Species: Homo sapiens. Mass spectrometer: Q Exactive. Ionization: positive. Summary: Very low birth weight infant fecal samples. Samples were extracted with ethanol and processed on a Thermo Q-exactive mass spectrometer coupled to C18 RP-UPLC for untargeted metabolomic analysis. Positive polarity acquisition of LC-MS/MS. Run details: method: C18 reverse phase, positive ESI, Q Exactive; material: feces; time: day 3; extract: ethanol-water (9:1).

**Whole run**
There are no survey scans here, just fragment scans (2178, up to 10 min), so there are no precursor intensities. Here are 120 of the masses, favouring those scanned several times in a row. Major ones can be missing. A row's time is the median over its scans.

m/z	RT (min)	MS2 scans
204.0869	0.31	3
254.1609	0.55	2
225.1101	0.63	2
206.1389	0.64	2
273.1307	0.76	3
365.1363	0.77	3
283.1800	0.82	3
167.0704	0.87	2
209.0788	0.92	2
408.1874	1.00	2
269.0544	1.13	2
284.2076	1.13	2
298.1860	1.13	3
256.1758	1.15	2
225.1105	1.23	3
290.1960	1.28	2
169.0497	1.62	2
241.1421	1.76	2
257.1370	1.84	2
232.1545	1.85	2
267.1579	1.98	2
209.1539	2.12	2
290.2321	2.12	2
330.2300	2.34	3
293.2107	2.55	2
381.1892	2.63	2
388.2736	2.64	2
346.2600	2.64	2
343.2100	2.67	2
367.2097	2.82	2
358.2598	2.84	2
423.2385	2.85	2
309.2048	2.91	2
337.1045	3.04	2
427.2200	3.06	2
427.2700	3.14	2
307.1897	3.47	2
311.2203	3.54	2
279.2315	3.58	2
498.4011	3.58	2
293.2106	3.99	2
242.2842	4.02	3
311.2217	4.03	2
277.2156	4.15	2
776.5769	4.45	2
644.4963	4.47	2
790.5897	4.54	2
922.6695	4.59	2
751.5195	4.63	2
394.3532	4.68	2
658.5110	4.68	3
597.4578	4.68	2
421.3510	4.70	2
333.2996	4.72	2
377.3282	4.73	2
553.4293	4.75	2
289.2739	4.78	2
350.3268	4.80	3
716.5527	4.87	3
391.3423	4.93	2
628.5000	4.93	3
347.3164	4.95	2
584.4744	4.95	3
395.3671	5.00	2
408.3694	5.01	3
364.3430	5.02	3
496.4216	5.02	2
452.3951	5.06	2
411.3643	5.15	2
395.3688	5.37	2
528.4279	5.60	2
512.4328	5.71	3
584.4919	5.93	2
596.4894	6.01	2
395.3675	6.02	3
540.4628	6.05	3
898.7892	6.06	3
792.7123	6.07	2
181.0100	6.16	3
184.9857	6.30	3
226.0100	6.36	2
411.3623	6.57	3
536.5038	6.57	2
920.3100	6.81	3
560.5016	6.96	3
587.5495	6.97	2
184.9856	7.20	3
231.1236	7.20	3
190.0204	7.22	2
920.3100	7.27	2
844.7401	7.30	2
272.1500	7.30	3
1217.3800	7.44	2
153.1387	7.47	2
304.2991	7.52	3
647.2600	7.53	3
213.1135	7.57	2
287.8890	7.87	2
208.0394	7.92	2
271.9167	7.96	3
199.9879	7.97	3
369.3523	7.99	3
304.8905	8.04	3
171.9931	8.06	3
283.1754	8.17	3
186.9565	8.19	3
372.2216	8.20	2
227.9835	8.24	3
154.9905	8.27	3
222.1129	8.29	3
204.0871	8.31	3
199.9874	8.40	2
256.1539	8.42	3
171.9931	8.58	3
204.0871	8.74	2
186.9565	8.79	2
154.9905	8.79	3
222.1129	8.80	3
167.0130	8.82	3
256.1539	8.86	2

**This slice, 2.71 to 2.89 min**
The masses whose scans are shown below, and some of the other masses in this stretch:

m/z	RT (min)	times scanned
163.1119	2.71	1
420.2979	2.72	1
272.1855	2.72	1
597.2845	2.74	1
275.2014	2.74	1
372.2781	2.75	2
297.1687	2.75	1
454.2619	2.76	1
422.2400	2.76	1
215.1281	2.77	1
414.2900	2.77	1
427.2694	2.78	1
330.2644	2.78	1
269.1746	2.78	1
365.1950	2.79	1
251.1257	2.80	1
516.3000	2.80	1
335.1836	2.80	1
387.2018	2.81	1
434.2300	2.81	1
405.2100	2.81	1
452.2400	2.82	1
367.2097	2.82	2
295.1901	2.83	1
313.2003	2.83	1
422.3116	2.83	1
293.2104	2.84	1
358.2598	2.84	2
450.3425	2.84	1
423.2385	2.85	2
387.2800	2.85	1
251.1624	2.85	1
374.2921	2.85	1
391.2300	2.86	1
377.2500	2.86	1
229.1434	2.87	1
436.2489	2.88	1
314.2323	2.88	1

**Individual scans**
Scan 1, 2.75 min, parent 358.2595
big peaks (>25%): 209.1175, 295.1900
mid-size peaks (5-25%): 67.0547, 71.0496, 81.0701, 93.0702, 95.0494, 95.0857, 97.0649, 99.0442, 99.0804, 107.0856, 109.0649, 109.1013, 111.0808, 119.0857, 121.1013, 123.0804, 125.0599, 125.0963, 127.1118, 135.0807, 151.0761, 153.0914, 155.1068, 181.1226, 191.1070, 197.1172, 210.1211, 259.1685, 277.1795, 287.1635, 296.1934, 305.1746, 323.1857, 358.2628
Likely formula C19H32O5 ([M+NH4]+, ion C19H36NO5+). A better scan would help confirm this. Estimated probability 0.81.
Fragment ions:
  358.2628 C19H36NO5+ precursor
  295.1900 C17H27O4+
  277.1795 C17H25O3+
  259.1685 C17H23O2+
  197.1172 C11H17O3+
  191.1070 C12H15O2+
  181.1226 C11H17O2+
  155.1068 C9H15O2+
  153.0914 C9H13O2+
  151.0761 C9H11O2+
  135.0807 C9H11O+
  127.1118 C8H15O+
  125.0963 C8H13O+
  125.0599 C7H9O2+
  123.0804 C8H11O+
  121.1013 C9H13+
  119.0857 C9H11+
  111.0808 C7H11O+
  109.1013 C8H13+
  109.0649 C7H9O+
  107.0856 C8H11+
  99.0804 C6H11O+
  99.0442 C5H7O2+
  97.0649 C6H9O+
  95.0857 C7H11+
  95.0494 C6H7O+
  93.0702 C7H9+
  81.0701 C6H9+
  71.0496 C4H7O+
  67.0547 C5H7+

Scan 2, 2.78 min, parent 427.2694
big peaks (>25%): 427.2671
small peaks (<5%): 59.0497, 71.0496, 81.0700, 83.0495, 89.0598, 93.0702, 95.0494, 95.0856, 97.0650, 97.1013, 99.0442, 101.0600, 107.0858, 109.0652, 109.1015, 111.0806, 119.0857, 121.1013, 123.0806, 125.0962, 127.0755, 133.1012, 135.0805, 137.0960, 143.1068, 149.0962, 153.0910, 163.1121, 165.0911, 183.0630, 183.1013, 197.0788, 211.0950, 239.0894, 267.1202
Tentative composition C21H40NaO7+. Another ion of the same compound would help confirm this. Estimated probability 0.53.
Fragment ions:
  427.2671 C21H40NaO7+ precursor
  267.1202 C12H20NaO5+
  239.0894 C10H16NaO5+
  211.0950 C9H16NaO4+
  197.0788 C8H14NaO4+
  183.1013 C10H15O3+
  183.0630 C7H12NaO4+
  165.0911 C10H13O2+
  163.1121 C11H15O+
  153.0910 C9H13O2+
  149.0962 C10H13O+
  143.1068 C8H15O2+
  137.0960 C9H13O+
  135.0805 C9H11O+
  133.1012 C10H13+
  127.0755 C7H11O2+
  125.0962 C8H13O+
  123.0806 C8H11O+
  121.1013 C9H13+
  119.0857 C9H11+
  111.0806 C7H11O+
  109.1015 C8H13+
  109.0652 C7H9O+
  107.0858 C8H11+
  101.0600 C5H9O2+
  99.0442 C5H7O2+
  97.1013 C7H13+
  97.0650 C6H9O+
  95.0856 C7H11+
  95.0494 C6H7O+
  93.0702 C7H9+
  89.0598 C4H9O2+
  83.0495 C5H7O+
  81.0700 C6H9+
  71.0496 C4H7O+
  59.0497 C3H7O+

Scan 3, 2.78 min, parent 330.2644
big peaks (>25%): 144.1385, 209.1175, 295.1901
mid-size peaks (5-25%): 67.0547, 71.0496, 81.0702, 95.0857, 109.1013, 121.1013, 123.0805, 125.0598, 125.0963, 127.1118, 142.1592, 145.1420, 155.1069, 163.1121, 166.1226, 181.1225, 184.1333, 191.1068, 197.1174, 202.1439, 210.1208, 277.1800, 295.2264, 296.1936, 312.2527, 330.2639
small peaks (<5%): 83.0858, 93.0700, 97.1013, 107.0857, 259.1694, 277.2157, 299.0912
Likely formula C18H35NO4 ([M+H]+, ion C18H36NO4+). Some main peaks are unassigned, so the spectrum may be mixed.

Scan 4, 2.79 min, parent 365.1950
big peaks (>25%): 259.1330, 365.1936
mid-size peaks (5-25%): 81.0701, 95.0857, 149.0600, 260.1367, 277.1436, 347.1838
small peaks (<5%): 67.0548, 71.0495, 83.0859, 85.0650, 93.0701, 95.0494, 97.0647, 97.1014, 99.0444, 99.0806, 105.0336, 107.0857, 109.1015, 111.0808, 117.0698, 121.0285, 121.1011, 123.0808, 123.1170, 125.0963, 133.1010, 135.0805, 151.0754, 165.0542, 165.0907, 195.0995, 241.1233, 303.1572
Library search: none. Formula: undetermined. Precursor loses H2O to 347.1838. Small ions: 133.1010 C10H13+, 123.1170 C9H15+, 121.1011 C9H13+, 117.0698 C9H9+, 111.0808 C7H11O+, 109.1015 C8H13+, 107.0857 C8H11+, 99.0444 C5H7O2+, 97.1014 C7H13+, 95.0857 C7H11+, 93.0701 C7H9+, 83.0859 C6H11+, 81.0701 C6H9+, 71.0495 C4H7O+, 67.0548 C5H7+.

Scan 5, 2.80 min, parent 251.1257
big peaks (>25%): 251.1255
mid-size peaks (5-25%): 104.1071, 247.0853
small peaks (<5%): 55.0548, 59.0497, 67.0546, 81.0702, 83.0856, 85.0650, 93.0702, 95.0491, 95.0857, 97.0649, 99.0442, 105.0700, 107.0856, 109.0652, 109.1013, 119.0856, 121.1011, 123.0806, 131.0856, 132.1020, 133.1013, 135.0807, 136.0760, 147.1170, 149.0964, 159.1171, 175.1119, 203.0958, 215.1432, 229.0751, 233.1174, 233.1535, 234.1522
Likely formula C12H20O4 ([M+Na]+, ion C12H20NaO4+). A better scan would help confirm this. Estimated probability 0.80.
Fragment ions:
  251.1255 C12H20NaO4+ precursor
  175.1119 C12H15O+
  159.1171 C12H15+
  149.0964 C10H13O+
  147.1170 C11H15+
  135.0807 C9H11O+
  133.1013 C10H13+
  131.0856 C10H11+
  123.0806 C8H11O+
  121.1011 C9H13+
  119.0856 C9H11+
  109.1013 C8H13+
  109.0652 C7H9O+
  107.0856 C8H11+
  105.0700 C8H9+
  99.0442 C5H7O2+
  97.0649 C6H9O+
  95.0857 C7H11+
  95.0491 C6H7O+
  93.0702 C7H9+
  85.0650 C5H9O+
  83.0856 C6H11+
  81.0702 C6H9+
  67.0546 C5H7+
  59.0497 C3H7O+
  55.0548 C4H7+

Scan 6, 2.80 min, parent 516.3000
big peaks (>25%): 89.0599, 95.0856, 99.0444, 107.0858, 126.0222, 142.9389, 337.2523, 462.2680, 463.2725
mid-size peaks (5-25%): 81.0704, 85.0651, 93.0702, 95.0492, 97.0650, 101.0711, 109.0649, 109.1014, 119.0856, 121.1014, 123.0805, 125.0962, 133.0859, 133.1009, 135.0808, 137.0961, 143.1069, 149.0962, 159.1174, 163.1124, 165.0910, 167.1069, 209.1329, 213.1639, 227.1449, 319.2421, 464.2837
The ion is C26H46NO7S+. Estimated probability 1.00. Class: Steroids and steroid derivatives.
Fragment ions:
  462.2680 C26H40NO4S+ (3 H2O lost)
  337.2523 C24H33O+
  319.2421 C24H31+
  213.1639 C16H21+
  209.1329 C16H17+
  167.1069 C10H15O2+
  165.0910 C10H13O2+
  163.1124 C11H15O+
  159.1174 C12H15+
  149.0962 C10H13O+
  143.1069 C8H15O2+
  137.0961 C9H13O+
  135.0808 C9H11O+
  133.1009 C10H13+
  126.0222 C2H8NO3S+
  125.0962 C8H13O+
  123.0805 C8H11O+
  121.1014 C9H13+
  119.0856 C9H11+
  109.1014 C8H13+
  109.0649 C7H9O+
  107.0858 C8H11+
  99.0444 C5H7O2+
  97.0650 C6H9O+
  95.0856 C7H11+
  95.0492 C6H7O+
  93.0702 C7H9+
  85.0651 C5H9O+
  81.0704 C6H9+

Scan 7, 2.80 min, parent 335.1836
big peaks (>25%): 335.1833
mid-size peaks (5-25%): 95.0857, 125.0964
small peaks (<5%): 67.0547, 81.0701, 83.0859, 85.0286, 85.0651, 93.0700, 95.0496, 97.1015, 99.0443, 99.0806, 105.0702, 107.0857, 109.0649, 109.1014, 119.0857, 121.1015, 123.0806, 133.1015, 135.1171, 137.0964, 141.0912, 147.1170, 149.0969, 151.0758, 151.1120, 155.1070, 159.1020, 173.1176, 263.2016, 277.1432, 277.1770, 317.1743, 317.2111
Tentative composition C17H28NaO5+. Estimated probability 0.63.
Fragment ions:
  335.1833 C17H28NaO5+ precursor
  317.1743 C17H26NaO4+ (H2O lost)
  277.1770 C15H26NaO3+ (C2H2O2 lost)
  173.1176 C9H17O3+
  159.1020 C8H15O3+
  155.1070 C9H15O2+
  151.1120 C10H15O+
  151.0758 C9H11O2+
  149.0969 C10H13O+
  147.1170 C11H15+
  141.0912 C8H13O2+
  137.0964 C9H13O+
  135.1171 C10H15+
  133.1015 C10H13+
  125.0964 C8H13O+
  123.0806 C8H11O+
  121.1015 C9H13+
  119.0857 C9H11+
  109.1014 C8H13+
  109.0649 C7H9O+
  107.0857 C8H11+
  105.0702 C8H9+
  99.0806 C6H11O+
  99.0443 C5H7O2+
  97.1015 C7H13+
  95.0857 C7H11+
  95.0496 C6H7O+
  93.0700 C7H9+
  85.0651 C5H9O+
  85.0286 C4H5O2+
  83.0859 C6H11+
  81.0701 C6H9+
  67.0547 C5H7+

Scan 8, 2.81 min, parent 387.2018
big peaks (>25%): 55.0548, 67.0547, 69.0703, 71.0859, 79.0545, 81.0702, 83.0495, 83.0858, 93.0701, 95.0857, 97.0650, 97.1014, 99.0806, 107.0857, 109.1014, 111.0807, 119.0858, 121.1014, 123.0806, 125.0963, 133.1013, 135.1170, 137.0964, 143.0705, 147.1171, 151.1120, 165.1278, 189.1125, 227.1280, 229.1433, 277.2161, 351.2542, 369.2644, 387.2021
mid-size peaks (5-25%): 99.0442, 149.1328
Likely formula C19H30O8 ([M+H]+, ion C19H31O8+). A better scan would help confirm this. Estimated probability 0.70.
Fragment ions:
  387.2021 C19H31O8+ precursor
  229.1433 C12H21O4+
  227.1280 C12H19O4+
  189.1125 C9H17O4+
  165.1278 C11H17O+
  151.1120 C10H15O+
  149.1328 C11H17+
  147.1171 C11H15+
  143.0705 C7H11O3+
  137.0964 C9H13O+
  135.1170 C10H15+
  133.1013 C10H13+
  125.0963 C8H13O+
  123.0806 C8H11O+
  121.1014 C9H13+
  119.0858 C9H11+
  111.0807 C7H11O+
  109.1014 C8H13+
  107.0857 C8H11+
  99.0806 C6H11O+
  99.0442 C5H7O2+
  97.1014 C7H13+
  97.0650 C6H9O+
  95.0857 C7H11+
  93.0701 C7H9+
  83.0858 C6H11+
  83.0495 C5H7O+
  81.0702 C6H9+
  79.0545 C6H7+
  71.0859 C5H11+
  69.0703 C5H9+
  67.0547 C5H7+
  55.0548 C4H7+

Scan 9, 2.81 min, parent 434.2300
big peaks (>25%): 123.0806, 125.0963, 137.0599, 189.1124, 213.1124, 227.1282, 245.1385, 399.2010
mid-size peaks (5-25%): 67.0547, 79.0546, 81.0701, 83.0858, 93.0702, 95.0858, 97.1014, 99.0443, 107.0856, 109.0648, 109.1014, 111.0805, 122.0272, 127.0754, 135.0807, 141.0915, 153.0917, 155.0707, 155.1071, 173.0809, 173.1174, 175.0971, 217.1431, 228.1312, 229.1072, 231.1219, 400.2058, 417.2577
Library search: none. Formula: undetermined. Small ions: 155.1071 C9H15O2+, 155.0707 C8H11O3+, 141.0915 C8H13O2+, 109.1014 C8H13+, 107.0856 C8H11+, 97.1014 C7H13+, 95.0858 C7H11+, 93.0702 C7H9+, 83.0858 C6H11+, 81.0701 C6H9+, 79.0546 C6H7+, 67.0547 C5H7+.

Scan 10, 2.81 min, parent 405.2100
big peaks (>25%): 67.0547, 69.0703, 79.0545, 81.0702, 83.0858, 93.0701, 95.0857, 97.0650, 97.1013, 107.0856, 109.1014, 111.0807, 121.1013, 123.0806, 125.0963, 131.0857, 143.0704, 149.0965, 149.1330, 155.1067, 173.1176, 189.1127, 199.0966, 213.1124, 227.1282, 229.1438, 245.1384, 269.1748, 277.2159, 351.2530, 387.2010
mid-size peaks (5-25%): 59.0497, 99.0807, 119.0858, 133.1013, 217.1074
Tentative composition C19H33O9+.
Fragment ions:
  387.2010 C19H31O8+ (H2O lost)
  269.1748 C15H25O4+
  245.1384 C12H21O5+
  229.1438 C12H21O4+
  227.1282 C12H19O4+
  217.1074 C10H17O5+
  213.1124 C11H17O4+
  199.0966 C10H15O4+
  189.1127 C9H17O4+
  173.1176 C9H17O3+
  155.1067 C9H15O2+
  149.1330 C11H17+
  149.0965 C10H13O+
  143.0704 C7H11O3+
  133.1013 C10H13+
  131.0857 C10H11+
  125.0963 C8H13O+
  123.0806 C8H11O+
  121.1013 C9H13+
  119.0858 C9H11+
  111.0807 C7H11O+
  109.1014 C8H13+
  107.0856 C8H11+
  99.0807 C6H11O+
  97.1013 C7H13+
  97.0650 C6H9O+
  95.0857 C7H11+
  93.0701 C7H9+
  83.0858 C6H11+
  81.0702 C6H9+
  79.0545 C6H7+
  69.0703 C5H9+
  67.0547 C5H7+
  59.0497 C3H7O+

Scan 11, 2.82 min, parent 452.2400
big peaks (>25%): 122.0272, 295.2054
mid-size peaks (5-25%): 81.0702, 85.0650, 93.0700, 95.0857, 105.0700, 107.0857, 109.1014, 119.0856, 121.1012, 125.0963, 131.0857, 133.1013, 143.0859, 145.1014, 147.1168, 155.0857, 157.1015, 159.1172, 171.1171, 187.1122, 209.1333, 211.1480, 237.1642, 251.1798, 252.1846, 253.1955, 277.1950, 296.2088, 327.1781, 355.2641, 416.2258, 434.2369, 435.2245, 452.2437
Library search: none. Formula candidates: C18H40NNaO8P+ 0.74. Top candidate: [M+Na]+ of C18H40NO8P. Assuming C18H40NNaO8P+: fragment formulas: 295.2054 C14H32O4P+, 237.1642 C18H21+, 211.1480 C16H19+, 209.1333 C16H17+, 187.1122 C13H15O+, 171.1171 C13H15+, 159.1172 C12H15+, 157.1015 C12H13+, 155.0857 C12H11+, 147.1168 C11H15+, 145.1014 C11H13+, 143.0859 C11H11+, 133.1013 C10H13+, 131.0857 C10H11+, 125.0963 C8H13O+, 121.1012 C9H13+, 119.0856 C9H11+, 109.1014 C8H13+, 107.0857 C8H11+, 105.0700 C8H9+, 95.0857 C7H11+, 93.0700 C7H9+, 85.0650 C5H9O+, 81.0702 C6H9+.

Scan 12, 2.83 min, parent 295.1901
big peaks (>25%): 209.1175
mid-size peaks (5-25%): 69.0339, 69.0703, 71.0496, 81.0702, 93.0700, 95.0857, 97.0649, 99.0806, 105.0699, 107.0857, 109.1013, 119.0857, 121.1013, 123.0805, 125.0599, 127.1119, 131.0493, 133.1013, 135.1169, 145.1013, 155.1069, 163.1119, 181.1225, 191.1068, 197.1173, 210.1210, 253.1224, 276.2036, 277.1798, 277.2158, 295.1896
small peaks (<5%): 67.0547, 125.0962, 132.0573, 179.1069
Likely formula C17H26O4 ([M+H]+, ion C17H27O4+). Estimated probability 0.86.
Fragment ions:
  295.1896 C17H27O4+ precursor
  277.1798 C17H25O3+ (H2O lost)
  209.1175 C12H17O3+ (C5H10O lost)
  197.1173 C11H17O3+ (C6H10O lost)
  191.1068 C12H15O2+
  181.1225 C11H17O2+
  179.1069 C11H15O2+
  163.1119 C11H15O+
  155.1069 C9H15O2+
  145.1013 C11H13+
  135.1169 C10H15+
  133.1013 C10H13+
  131.0493 C9H7O+
  127.1119 C8H15O+
  125.0962 C8H13O+
  125.0599 C7H9O2+
  123.0805 C8H11O+
  121.1013 C9H13+
  119.0857 C9H11+
  109.1013 C8H13+
  107.0857 C8H11+
  105.0699 C8H9+
  99.0806 C6H11O+
  97.0649 C6H9O+
  95.0857 C7H11+
  93.0700 C7H9+
  81.0702 C6H9+
  71.0496 C4H7O+
  69.0703 C5H9+
  69.0339 C4H5O+
  67.0547 C5H7+

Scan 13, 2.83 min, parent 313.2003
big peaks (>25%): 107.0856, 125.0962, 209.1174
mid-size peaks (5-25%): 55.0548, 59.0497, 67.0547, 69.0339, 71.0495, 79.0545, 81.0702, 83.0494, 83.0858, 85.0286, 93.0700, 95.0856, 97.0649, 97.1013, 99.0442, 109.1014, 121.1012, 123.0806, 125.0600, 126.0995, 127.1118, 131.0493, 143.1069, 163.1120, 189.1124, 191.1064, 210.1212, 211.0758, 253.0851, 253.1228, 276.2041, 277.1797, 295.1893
Likely formula C17H28O5 ([M+H]+, ion C17H29O5+). Estimated probability 0.77.
Fragment ions:
  295.1893 C17H27O4+ (H2O lost)
  277.1797 C17H25O3+ (2 H2O lost)
  209.1174 C12H17O3+
  189.1124 C9H17O4+
  163.1120 C11H15O+
  143.1069 C8H15O2+
  131.0493 C9H7O+
  127.1118 C8H15O+
  125.0962 C8H13O+
  125.0600 C7H9O2+
  123.0806 C8H11O+
  121.1012 C9H13+
  109.1014 C8H13+
  107.0856 C8H11+
  99.0442 C5H7O2+
  97.1013 C7H13+
  97.0649 C6H9O+
  95.0856 C7H11+
  93.0700 C7H9+
  85.0286 C4H5O2+
  83.0858 C6H11+
  83.0494 C5H7O+
  81.0702 C6H9+
  79.0545 C6H7+
  71.0495 C4H7O+
  69.0339 C4H5O+
  67.0547 C5H7+
  59.0497 C3H7O+
  55.0548 C4H7+

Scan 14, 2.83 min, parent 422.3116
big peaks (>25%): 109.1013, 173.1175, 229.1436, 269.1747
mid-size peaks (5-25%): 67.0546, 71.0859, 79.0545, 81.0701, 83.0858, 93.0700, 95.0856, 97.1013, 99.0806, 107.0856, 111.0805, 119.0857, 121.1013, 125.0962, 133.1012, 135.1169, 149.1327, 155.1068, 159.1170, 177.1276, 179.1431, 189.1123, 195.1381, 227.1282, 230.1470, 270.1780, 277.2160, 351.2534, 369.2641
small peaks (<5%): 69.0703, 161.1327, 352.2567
Likely the lipid MG 18:1;O3 (C21H40O7, [M+NH4]+). Estimated probability 0.73.
Fragment ions:
  369.2641 C21H37O5+ (2 H2O + NH3 lost)
  351.2534 C21H35O4+
  277.2160 C18H29O2+
  229.1436 C12H21O4+
  227.1282 C12H19O4+
  195.1381 C12H19O2+
  189.1123 C9H17O4+
  179.1431 C12H19O+
  177.1276 C12H17O+
  173.1175 C9H17O3+
  161.1327 C12H17+
  159.1170 C12H15+
  155.1068 C9H15O2+
  149.1327 C11H17+
  135.1169 C10H15+
  133.1012 C10H13+
  125.0962 C8H13O+
  121.1013 C9H13+
  119.0857 C9H11+
  111.0805 C7H11O+
  109.1013 C8H13+
  107.0856 C8H11+
  99.0806 C6H11O+
  97.1013 C7H13+
  95.0856 C7H11+
  93.0700 C7H9+
  83.0858 C6H11+
  81.0701 C6H9+
  79.0545 C6H7+
  71.0859 C5H11+
  69.0703 C5H9+
  67.0546 C5H7+

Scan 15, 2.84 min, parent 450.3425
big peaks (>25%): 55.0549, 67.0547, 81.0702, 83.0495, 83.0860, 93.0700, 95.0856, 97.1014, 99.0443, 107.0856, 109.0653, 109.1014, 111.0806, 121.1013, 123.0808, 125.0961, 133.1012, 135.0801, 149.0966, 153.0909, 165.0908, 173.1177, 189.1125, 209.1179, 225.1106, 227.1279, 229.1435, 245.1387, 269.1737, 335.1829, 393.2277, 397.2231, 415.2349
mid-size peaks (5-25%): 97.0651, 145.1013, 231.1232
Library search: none. Formula candidates: C23H48NO7+ 0.37. Small ions: 149.0966 C10H13O+, 145.1013 C11H13+, 133.1012 C10H13+, 121.1013 C9H13+, 109.1014 C8H13+, 109.0653 C7H9O+, 107.0856 C8H11+, 97.1014 C7H13+, 97.0651 C6H9O+, 95.0856 C7H11+, 93.0700 C7H9+, 83.0860 C6H11+, 83.0495 C5H7O+, 81.0702 C6H9+, 67.0547 C5H7+, 55.0549 C4H7+.

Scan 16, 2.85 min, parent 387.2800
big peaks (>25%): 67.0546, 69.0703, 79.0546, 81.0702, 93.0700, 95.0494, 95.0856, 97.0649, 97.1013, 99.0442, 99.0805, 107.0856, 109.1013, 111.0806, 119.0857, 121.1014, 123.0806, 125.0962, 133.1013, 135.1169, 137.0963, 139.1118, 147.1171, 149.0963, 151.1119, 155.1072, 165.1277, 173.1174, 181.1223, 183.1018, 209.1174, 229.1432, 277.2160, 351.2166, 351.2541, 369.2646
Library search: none. Formula: undetermined. Small ions: 155.1072 C9H15O2+, 147.1171 C11H15+, 135.1169 C10H15+, 133.1013 C10H13+, 121.1014 C9H13+, 119.0857 C9H11+, 109.1013 C8H13+, 107.0856 C8H11+, 97.1013 C7H13+, 95.0856 C7H11+, 93.0700 C7H9+, 81.0702 C6H9+, 79.0546 C6H7+, 69.0703 C5H9+, 67.0546 C5H7+.

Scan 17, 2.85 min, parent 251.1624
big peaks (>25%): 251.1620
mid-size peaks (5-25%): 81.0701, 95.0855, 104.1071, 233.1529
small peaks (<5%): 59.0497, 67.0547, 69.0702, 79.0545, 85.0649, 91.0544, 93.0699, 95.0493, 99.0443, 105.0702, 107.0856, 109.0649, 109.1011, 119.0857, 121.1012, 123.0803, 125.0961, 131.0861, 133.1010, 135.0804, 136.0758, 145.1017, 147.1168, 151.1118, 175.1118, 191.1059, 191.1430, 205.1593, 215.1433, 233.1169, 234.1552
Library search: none. Formula: undetermined. Precursor loses H2O to 233.1529. Small ions: 147.1168 C11H15+, 133.1010 C10H13+, 121.1012 C9H13+, 119.0857 C9H11+, 109.1011 C8H13+, 107.0856 C8H11+, 104.1071 C5H14NO+, 95.0855 C7H11+, 93.0699 C7H9+, 91.0544 C7H7+, 81.0701 C6H9+, 69.0702 C5H9+, 67.0547 C5H7+, 59.0497 C3H7O+.

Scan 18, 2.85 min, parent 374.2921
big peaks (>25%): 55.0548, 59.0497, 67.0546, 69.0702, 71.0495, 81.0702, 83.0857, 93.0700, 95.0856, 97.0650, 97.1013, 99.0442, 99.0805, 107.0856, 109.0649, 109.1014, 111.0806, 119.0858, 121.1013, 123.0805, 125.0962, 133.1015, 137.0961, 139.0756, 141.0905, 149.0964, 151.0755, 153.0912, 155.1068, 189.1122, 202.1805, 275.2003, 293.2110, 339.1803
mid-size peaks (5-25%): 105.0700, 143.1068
Tentative composition C20H40NO5+. A better scan would help confirm this. Estimated probability 0.77.
Fragment ions:
  293.2110 C18H29O3+
  275.2003 C18H27O2+
  202.1805 C11H24NO2+
  189.1122 C9H17O4+
  155.1068 C9H15O2+
  153.0912 C9H13O2+
  151.0755 C9H11O2+
  149.0964 C10H13O+
  143.1068 C8H15O2+
  141.0905 C8H13O2+
  139.0756 C8H11O2+
  137.0961 C9H13O+
  133.1015 C10H13+
  125.0962 C8H13O+
  123.0805 C8H11O+
  121.1013 C9H13+
  119.0858 C9H11+
  111.0806 C7H11O+
  109.1014 C8H13+
  109.0649 C7H9O+
  107.0856 C8H11+
  105.0700 C8H9+
  99.0805 C6H11O+
  99.0442 C5H7O2+
  97.1013 C7H13+
  97.0650 C6H9O+
  95.0856 C7H11+
  93.0700 C7H9+
  83.0857 C6H11+
  81.0702 C6H9+
  71.0495 C4H7O+
  69.0702 C5H9+
  67.0546 C5H7+
  59.0497 C3H7O+
  55.0548 C4H7+

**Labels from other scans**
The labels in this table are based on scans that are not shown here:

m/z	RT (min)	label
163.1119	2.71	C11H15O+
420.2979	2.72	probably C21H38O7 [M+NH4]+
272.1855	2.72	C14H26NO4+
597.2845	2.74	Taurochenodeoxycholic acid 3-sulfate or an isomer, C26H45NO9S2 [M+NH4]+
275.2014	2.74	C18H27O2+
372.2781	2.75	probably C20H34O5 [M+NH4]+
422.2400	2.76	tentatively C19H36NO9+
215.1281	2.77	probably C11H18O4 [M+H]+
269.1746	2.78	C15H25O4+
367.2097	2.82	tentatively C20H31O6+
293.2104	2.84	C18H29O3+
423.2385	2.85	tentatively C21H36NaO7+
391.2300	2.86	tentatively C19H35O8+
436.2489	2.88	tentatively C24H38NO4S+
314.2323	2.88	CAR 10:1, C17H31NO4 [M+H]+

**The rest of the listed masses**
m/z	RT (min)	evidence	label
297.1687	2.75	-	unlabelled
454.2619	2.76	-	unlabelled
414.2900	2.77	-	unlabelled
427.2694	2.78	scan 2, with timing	probably [M+Na]+ of the molecule that gives 422.3116 (likely MG 18:1;O3)
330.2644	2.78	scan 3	probably C18H35NO4 [M+H]+ (the spectrum may be mixed)
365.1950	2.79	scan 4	unlabelled
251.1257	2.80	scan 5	probably C12H20O4 [M+Na]+
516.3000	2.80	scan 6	C26H46NO7S+
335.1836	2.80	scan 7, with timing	probably [M+Na]+ of the molecule that gives 313.2003 (C17H28O5)
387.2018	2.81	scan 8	probably C19H30O8 [M+H]+
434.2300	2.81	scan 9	unlabelled
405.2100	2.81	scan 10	tentatively C19H33O9+
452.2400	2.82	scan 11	unlabelled
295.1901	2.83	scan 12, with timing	probably [M+H-H2O]+ of the molecule that gives 313.2003 (C17H28O5)
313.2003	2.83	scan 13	probably C17H28O5 [M+H]+
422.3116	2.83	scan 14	likely MG 18:1;O3, C21H40O7 [M+NH4]+
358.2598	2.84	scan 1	probably C19H32O5 [M+NH4]+
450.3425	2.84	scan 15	unlabelled
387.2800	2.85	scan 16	unlabelled
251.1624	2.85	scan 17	unlabelled
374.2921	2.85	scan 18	tentatively C20H40NO5+
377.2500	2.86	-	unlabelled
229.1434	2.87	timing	probably [M+H]+ of the molecule that gives 251.1257 (C12H20O4)

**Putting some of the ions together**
- At 2.80 min, 2 masses probably come from one molecule, C12H20O4: 251.1257 [M+Na]+ and 229.1434 [M+H]+.
- At 2.83 min, 3 masses probably come from one molecule, C17H28O5: 313.2003 [M+H]+, 335.1836 [M+Na]+ and 295.1901 [M+H-H2O]+.
- At 2.83 min, 2 masses probably come from one molecule, likely MG 18:1;O3 (C21H40O7): 422.3116 [M+NH4]+ and 427.2694 [M+Na]+.